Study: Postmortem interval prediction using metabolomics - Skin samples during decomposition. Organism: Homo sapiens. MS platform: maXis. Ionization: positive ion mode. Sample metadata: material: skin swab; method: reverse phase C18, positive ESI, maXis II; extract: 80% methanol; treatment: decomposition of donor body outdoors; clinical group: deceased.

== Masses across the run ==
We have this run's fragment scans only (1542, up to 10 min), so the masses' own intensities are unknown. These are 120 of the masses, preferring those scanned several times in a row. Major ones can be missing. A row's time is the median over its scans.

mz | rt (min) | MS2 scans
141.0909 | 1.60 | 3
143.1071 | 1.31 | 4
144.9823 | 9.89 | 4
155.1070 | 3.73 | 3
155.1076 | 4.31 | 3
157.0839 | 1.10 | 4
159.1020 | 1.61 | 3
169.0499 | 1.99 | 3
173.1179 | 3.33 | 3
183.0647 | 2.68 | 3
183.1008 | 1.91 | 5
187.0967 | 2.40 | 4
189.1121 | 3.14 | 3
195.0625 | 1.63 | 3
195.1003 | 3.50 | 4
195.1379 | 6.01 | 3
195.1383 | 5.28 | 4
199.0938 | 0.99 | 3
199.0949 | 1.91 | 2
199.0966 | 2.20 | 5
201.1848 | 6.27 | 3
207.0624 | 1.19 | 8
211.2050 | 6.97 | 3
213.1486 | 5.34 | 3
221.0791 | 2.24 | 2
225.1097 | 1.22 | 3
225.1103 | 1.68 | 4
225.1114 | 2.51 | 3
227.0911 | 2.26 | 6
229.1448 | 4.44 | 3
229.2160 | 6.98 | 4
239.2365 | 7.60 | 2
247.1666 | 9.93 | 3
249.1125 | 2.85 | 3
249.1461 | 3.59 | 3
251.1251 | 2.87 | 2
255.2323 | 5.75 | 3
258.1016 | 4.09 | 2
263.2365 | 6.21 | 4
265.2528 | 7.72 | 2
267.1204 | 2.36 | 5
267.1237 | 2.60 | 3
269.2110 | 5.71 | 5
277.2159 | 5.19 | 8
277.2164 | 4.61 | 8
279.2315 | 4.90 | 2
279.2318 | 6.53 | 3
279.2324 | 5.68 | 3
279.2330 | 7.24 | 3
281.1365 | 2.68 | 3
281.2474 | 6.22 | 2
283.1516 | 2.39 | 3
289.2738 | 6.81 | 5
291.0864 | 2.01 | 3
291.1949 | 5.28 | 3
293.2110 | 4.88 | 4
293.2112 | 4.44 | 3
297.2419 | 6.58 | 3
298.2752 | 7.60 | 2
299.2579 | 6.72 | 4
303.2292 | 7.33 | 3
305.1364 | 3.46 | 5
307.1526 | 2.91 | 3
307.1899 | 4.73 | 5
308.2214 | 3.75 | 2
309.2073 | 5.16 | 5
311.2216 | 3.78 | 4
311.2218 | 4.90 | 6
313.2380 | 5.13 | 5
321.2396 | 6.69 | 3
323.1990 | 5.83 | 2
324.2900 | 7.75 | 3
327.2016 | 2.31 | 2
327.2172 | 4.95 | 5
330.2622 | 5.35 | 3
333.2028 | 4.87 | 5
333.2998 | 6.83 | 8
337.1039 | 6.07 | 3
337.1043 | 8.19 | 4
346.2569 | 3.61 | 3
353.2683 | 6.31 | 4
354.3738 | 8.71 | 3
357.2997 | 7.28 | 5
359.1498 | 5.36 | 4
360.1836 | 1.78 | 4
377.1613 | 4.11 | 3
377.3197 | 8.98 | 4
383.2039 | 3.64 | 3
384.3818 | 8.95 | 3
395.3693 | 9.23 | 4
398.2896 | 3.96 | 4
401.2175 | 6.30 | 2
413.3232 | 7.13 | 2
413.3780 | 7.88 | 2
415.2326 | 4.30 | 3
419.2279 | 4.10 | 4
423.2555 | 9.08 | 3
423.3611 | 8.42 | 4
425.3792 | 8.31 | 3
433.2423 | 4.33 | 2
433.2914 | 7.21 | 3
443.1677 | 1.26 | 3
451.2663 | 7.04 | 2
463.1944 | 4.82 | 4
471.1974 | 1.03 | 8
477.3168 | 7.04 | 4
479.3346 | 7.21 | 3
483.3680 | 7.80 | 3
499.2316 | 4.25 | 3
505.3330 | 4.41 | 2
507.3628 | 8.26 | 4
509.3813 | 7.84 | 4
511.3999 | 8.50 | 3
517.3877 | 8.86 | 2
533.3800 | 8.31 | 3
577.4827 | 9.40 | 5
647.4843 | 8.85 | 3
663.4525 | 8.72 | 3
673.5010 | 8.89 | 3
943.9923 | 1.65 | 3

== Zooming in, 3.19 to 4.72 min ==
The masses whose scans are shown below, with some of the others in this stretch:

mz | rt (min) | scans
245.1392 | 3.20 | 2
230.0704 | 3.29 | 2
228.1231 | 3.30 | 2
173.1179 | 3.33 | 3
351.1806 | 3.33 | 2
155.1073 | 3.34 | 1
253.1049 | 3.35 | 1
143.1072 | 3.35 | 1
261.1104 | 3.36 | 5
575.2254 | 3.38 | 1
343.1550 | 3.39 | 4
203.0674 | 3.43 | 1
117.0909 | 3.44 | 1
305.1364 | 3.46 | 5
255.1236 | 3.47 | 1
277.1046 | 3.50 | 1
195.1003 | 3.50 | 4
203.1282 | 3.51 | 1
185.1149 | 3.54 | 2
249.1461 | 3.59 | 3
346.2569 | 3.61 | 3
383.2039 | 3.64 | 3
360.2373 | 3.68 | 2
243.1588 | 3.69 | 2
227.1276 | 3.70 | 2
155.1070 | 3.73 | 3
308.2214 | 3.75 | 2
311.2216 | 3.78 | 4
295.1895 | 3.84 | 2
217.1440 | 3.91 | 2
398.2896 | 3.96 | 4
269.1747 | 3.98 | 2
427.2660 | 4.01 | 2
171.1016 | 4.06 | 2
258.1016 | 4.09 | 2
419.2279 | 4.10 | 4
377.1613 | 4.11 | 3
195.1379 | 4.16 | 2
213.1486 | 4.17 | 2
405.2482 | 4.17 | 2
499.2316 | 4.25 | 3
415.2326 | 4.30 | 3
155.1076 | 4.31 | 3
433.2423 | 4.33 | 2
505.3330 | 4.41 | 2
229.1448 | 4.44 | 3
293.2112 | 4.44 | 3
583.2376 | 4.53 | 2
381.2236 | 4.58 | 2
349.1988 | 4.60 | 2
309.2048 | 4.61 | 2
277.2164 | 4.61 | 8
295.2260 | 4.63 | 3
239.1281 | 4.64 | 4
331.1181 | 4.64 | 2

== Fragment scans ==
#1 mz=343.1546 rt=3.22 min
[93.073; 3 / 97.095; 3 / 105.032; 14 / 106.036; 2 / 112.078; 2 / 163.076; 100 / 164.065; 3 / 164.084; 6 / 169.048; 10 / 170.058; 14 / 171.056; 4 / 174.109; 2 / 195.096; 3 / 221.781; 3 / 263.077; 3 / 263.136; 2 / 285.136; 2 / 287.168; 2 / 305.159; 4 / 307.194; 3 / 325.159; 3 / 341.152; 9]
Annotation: [M+H]+ of C20H22O5; best candidate, uncertain: Di(propylene glycol) dibenzoate, CC(COCC(C)OC(=O)c1ccccc1)OC(=O)c1ccccc1. Estimated probability 0.54.
Chance of each structure for C20H22O5 [M+H]+:
- Di(propylene glycol) dibenzoate, CC(COCC(C)OC(=O)c1ccccc1)OC(=O)c1ccccc1, p=0.54
- 2-(2-benzoyloxypropoxy)propyl benzoate, CC(COC(=O)c1ccccc1)OCC(C)OC(=O)c1ccccc1, p=0.05
- other, p=0.41
Peak assignments:
- 169.048: C8H9O4+
- 163.076: C10H11O2+
- 105.032: C7H5O+

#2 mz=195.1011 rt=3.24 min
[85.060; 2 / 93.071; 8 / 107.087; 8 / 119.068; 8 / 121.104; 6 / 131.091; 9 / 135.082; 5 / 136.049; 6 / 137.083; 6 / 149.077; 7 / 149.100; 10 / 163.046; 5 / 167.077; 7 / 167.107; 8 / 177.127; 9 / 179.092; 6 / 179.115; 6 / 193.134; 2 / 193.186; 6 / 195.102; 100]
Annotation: Tentative composition C11H15O3+.

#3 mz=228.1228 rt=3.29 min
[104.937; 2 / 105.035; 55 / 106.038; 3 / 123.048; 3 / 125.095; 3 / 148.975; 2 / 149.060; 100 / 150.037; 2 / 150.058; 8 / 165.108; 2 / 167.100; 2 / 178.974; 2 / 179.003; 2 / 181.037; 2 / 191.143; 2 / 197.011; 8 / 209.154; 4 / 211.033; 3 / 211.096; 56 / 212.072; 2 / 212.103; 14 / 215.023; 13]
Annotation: [M+NH4]+ of C11H14O4, probably 2-(2-Hydroxyethoxy)ethyl benzoate, O=C(OCCOCCO)c1ccccc1. Estimated probability 0.74.
Chance of each structure for C11H14O4 [M+NH4]+:
- 2-(2-Hydroxyethoxy)ethyl benzoate, O=C(OCCOCCO)c1ccccc1, p=0.74
- other, p=0.26
Peak assignments:
- 211.096: C11H15O4+ loss of NH3
- 149.060: C9H9O2+ (piece *CCOC(=O)c1ccccc1)
- 105.035: C7H5O+ benzoyl

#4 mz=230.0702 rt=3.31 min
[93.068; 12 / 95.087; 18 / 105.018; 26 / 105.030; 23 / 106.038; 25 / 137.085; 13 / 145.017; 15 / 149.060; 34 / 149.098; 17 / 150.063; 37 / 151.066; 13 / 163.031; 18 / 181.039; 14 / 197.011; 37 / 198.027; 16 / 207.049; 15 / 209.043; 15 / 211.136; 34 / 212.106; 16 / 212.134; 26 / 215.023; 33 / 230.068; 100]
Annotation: Fragments with one fitting formula: 95.087 C7H11+.

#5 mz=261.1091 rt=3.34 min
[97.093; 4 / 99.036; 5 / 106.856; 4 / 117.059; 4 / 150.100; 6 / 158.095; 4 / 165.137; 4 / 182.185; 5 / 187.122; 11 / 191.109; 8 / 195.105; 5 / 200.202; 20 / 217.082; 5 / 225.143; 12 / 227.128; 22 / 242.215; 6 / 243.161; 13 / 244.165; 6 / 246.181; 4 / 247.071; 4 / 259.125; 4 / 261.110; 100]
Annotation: Tentative composition C13H18NaO4+. Another ion of the same compound would help confirm this.

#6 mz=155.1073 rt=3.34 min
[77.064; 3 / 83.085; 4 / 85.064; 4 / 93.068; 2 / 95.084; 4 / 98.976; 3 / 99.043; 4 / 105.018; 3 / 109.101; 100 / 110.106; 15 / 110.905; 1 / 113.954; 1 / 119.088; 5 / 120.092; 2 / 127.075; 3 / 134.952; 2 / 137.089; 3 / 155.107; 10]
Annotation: C9H15O2+; most likely C9H14O2 as [M+H]+. No structure assigned. Estimated probability 0.93.
Chance of each structure for C9H14O2 [M+H]+:
- 2-nonen-4-olide, CCCCCC1C=CC(=O)O1, p=0.43
- 2-butan-2-yl-2,3-dihydropyran-6-one, CCC(C)C1CC=CC(=O)O1, p=0.05
- 2-butyl-3-methyl-2H-furan-5-one, CCCCC1OC(=O)C=C1C, p=0.03
- other, p=0.49
Peak assignments:
- 155.107: precursor
- 109.101: C8H13+ loss of CH2O2
- 99.043: C5H7O2+ loss of C4H8
- 95.084: C7H11+ loss of C2H4O2
- 85.064: C5H9O+ loss of C4H6O

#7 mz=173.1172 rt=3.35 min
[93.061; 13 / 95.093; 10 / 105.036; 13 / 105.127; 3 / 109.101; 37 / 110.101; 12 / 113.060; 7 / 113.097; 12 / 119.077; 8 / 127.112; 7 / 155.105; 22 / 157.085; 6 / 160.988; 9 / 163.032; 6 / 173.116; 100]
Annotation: C9H17O3+; most likely C9H16O3 as [M+H]+. No structure assigned. Estimated probability 0.72.
Peak assignments:
- 173.116: precursor
- 157.085: C8H13O3+ loss of CH4
- 155.105: C9H15O2+ loss of H2O
- 127.112: C8H15O+ loss of CH2O2
- 113.097: C7H13O+ loss of C2H4O2
- 113.060: C6H9O2+ loss of C3H8O
- 109.101: C8H13+ loss of CH2O2 + H2O

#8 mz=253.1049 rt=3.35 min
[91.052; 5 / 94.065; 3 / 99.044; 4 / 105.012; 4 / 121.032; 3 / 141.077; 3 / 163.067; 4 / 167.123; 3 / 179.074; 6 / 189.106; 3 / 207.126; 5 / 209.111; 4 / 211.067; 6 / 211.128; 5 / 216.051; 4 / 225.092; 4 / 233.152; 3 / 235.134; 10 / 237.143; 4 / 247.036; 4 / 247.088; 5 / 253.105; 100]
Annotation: Tentative composition C11H18NaO5+. Another ion of the same compound would help confirm this.

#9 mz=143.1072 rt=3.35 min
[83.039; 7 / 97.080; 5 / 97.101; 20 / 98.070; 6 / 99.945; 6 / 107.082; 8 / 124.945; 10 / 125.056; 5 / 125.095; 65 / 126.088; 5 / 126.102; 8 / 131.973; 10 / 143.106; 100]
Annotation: C8H15O2+; most likely C8H14O2 as [M+H]+. No structure assigned. A better scan would help confirm this. Estimated probability 0.92.
Chance of each structure for C8H14O2 [M+H]+:
- gamma-Octanolactone, CCCCC1CCC(=O)O1, p=0.09
- 3,6-Octanedione, CCC(=O)CCC(=O)CC, p=0.04
- 6-methylheptane-2,5-dione, CC(=O)CCC(=O)C(C)C, p=0.03
- 3-methylheptane-2,6-dione, CC(=O)CCC(C)C(C)=O, p=0.03
- 2,5-Octanedione, CCCC(=O)CCC(C)=O, p=0.03
- other, p=0.78
Peak assignments:
- 143.106: precursor
- 125.095: C8H13O+ loss of H2O
- 97.101: C7H13+ loss of CH2O2

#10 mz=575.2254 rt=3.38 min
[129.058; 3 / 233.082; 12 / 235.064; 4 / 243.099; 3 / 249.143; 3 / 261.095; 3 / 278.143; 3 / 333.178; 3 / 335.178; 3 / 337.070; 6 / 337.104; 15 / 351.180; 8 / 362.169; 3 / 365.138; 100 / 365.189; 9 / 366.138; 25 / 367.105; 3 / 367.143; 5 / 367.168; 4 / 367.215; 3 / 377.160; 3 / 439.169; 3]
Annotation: C31H36NaO9+; most likely C31H36O9 as [M+Na]+. No structure assigned. A better scan would help confirm this. Estimated probability 0.73.
Peak assignments:
- 233.082: C13H13O4+

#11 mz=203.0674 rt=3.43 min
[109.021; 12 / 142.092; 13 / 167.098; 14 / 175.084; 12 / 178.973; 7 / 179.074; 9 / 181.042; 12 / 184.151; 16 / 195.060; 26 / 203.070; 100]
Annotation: Ion formula C10H12NaO3+; adduct and structure open. Another ion of the same compound would help confirm this.

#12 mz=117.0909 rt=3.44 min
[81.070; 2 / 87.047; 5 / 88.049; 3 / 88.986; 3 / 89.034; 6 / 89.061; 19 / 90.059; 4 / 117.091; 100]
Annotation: Ion formula C6H13O2+; adduct and structure open. A better scan would help confirm this.

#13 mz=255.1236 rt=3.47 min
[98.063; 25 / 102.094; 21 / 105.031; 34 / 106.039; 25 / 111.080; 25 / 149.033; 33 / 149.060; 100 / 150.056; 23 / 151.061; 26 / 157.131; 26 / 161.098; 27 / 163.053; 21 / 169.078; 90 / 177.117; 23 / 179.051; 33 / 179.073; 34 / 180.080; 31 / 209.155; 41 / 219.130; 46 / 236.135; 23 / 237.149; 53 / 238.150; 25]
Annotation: Tentative composition C13H19O5+. A better scan would help confirm this. Much of the strong signal is not assigned to this ion.

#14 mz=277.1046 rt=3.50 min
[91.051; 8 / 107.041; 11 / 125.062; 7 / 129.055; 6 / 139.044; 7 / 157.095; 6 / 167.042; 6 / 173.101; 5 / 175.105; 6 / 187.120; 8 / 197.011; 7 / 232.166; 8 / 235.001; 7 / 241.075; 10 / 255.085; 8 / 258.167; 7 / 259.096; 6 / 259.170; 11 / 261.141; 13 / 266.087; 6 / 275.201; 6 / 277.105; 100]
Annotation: Ion formula C13H18NaO5+; adduct and structure open. Another ion of the same compound would help confirm this.

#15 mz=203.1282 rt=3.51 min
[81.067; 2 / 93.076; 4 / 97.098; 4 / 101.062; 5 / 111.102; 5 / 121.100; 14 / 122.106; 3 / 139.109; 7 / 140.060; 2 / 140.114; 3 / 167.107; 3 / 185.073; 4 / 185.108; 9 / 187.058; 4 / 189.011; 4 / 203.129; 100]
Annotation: Ion formula C10H19O4+; adduct and structure open. A better scan would help confirm this.

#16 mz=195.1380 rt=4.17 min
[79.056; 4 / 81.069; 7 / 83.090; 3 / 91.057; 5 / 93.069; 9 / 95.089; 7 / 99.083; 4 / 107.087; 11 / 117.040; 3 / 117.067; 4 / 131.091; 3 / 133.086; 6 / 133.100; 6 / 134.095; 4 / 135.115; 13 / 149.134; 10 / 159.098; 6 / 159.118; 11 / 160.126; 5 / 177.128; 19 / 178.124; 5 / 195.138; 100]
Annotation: Ion formula C12H19O2+; adduct and structure open. Estimated probability 1.00.
Peak assignments:
- 195.138: precursor
- 177.128: C12H17O+ loss of H2O
- 159.118: C12H15+ loss of 2 H2O
- 149.134: C11H17+ loss of CH2O2
- 133.100: C10H13+ loss of C2H6O2
- 107.087: C8H11+ loss of C4H8O2
- 93.069: C7H9+
- 81.069: C6H9+

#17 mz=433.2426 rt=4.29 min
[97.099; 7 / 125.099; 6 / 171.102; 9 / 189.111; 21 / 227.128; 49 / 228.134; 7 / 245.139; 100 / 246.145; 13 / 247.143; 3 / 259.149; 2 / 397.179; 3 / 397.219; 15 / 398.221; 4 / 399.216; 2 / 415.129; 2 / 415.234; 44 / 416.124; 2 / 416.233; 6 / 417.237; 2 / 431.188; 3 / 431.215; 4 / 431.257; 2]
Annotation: Tentative composition C21H37O9+.
Peak assignments:
- 415.234: C21H35O8+ loss of H2O
- 397.219: C21H33O7+ loss of 2 H2O
- 245.139: C12H21O5+
- 227.128: C12H19O4+
- 189.111: C9H17O4+
- 171.102: C9H15O3+

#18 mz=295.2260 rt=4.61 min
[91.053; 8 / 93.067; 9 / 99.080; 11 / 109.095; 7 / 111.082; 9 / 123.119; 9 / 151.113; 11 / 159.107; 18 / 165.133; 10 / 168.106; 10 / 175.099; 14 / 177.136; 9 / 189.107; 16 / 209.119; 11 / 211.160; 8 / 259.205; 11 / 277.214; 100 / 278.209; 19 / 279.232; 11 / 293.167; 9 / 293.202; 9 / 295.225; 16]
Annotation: Ion formula C18H31O3+; adduct and structure open. Estimated probability 0.99.
Peak assignments:
- 295.225: precursor
- 277.214: C18H29O2+ loss of H2O
- 259.205: C18H27O+ loss of 2 H2O
- 209.119: C12H17O3+ loss of C6H14
- 151.113: C10H15O+
- 123.119: C9H15+
- 111.082: C7H11O+
- 99.080: C6H11O+
- 91.053: C7H7+

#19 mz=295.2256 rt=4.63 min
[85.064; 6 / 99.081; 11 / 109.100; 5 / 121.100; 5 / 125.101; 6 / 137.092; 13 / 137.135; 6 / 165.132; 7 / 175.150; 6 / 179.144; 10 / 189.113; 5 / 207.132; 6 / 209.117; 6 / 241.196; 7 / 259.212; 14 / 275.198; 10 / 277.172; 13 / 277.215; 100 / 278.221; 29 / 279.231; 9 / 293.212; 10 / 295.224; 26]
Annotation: Ion formula C18H31O3+; adduct and structure open. Estimated probability 1.00.
Peak assignments:
- 295.224: precursor
- 277.215: C18H29O2+ loss of H2O
- 241.196: C18H25+ loss of 3 H2O
- 209.117: C12H17O3+ loss of C6H14
- 179.144: C12H19O+
- 175.150: C13H19+
- 121.100: C9H13+
- 109.100: C8H13+
- 99.081: C6H11O+
- 85.064: C5H9O+

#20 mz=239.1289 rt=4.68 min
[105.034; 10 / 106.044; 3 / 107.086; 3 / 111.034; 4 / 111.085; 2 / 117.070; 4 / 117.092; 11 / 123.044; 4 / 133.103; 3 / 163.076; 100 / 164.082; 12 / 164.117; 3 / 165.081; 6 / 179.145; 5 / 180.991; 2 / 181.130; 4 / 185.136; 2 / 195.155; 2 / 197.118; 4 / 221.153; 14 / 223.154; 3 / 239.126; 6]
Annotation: C13H19O4+; most likely C13H18O4 as [M+H]+. No structure assigned. Estimated probability 0.94. Class: Benzene and substituted derivatives.
Peak assignments:
- 239.126: precursor
- 163.076: C10H11O2+ loss of C3H8O2
- 117.092: C6H13O2+
- 105.034: C7H5O+

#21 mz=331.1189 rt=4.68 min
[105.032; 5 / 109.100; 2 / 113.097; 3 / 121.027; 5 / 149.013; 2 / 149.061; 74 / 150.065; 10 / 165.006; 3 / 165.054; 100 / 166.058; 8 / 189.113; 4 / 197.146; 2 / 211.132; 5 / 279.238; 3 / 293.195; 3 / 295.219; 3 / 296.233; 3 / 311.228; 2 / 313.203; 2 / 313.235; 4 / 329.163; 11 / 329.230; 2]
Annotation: C18H19O6+; most likely C18H18O6 as [M+H]+. No structure assigned. Estimated probability 0.92.
Chance of each structure for C18H18O6 [M+H]+:
- O=C(OCCOCCOC(=O)c1ccc(O)cc1)c1ccccc1 (in silico), p=0.15
- O=C(OCCOCCOC(=O)c1ccccc1O)c1ccccc1 (in silico), p=0.03
- other, p=0.82
Peak assignments:
- 165.054: C9H9O3+
- 149.061: C9H9O2+
- 121.027: C7H5O2+
- 105.032: C7H5O+

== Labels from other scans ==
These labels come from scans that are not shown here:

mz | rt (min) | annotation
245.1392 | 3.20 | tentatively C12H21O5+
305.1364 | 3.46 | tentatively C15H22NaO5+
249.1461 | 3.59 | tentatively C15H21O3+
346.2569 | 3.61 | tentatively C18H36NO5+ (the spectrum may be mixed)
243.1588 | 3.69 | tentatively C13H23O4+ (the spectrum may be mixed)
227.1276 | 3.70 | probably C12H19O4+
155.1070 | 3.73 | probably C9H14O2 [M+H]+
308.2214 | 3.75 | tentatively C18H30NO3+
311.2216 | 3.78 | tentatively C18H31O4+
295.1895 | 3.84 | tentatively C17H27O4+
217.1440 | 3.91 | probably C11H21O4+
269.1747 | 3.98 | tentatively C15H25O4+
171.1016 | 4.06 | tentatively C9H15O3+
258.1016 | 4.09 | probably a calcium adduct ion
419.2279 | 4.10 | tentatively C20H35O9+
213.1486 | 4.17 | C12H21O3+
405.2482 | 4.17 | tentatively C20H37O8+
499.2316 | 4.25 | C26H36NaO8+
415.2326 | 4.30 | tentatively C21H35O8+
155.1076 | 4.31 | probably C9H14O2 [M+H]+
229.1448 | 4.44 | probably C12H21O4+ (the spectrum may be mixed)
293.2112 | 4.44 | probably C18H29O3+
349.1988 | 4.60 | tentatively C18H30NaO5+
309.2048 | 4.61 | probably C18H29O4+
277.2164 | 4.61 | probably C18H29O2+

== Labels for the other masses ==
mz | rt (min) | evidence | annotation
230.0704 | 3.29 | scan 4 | not assigned
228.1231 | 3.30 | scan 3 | likely 2-(2-Hydroxyethoxy)ethyl benzoate, C11H14O4 [M+NH4]+, usually a lab contaminant
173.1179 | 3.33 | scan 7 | probably C9H16O3 [M+H]+
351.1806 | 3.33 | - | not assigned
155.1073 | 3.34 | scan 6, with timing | probably [M+H-H2O]+ of the molecule that gives 173.1179 (C9H16O3)
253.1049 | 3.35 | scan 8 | tentatively C11H18NaO5+
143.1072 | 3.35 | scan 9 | probably C8H14O2 [M+H]+
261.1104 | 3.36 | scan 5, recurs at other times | tentatively C13H18NaO4+ (perhaps background, or a peak's tail)
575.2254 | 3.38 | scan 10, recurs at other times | probably C31H36O9 [M+Na]+ (perhaps background, or a peak's tail)
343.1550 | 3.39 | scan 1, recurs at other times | tentatively Di(propylene glycol) dibenzoate, C20H22O5 [M+H]+, usually a lab contaminant (perhaps background, or a peak's tail)
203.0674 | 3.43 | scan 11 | probably C10H12NaO3+
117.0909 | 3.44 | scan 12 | probably C6H13O2+
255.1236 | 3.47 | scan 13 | tentatively C13H19O5+ (the spectrum may be mixed)
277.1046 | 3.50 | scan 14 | probably C13H18NaO5+
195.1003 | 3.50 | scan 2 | tentatively C11H15O3+
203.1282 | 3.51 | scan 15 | probably C10H19O4+
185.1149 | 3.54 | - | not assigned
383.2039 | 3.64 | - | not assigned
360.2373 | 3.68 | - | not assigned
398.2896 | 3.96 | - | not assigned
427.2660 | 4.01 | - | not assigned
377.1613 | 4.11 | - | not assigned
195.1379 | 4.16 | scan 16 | C12H19O2+
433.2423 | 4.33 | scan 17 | tentatively C21H37O9+
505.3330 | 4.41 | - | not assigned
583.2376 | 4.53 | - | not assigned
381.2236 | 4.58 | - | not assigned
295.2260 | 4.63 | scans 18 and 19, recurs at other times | C18H31O3+ (perhaps background, or a peak's tail)
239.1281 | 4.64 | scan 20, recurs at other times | probably C13H18O4 [M+H]+ (perhaps background, or a peak's tail)
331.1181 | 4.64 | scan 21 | probably C18H18O6 [M+H]+

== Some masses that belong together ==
- At 3.33 min, 2 masses probably come from one molecule, C9H16O3: 173.1179 [M+H]+ and 155.1073 [M+H-H2O]+.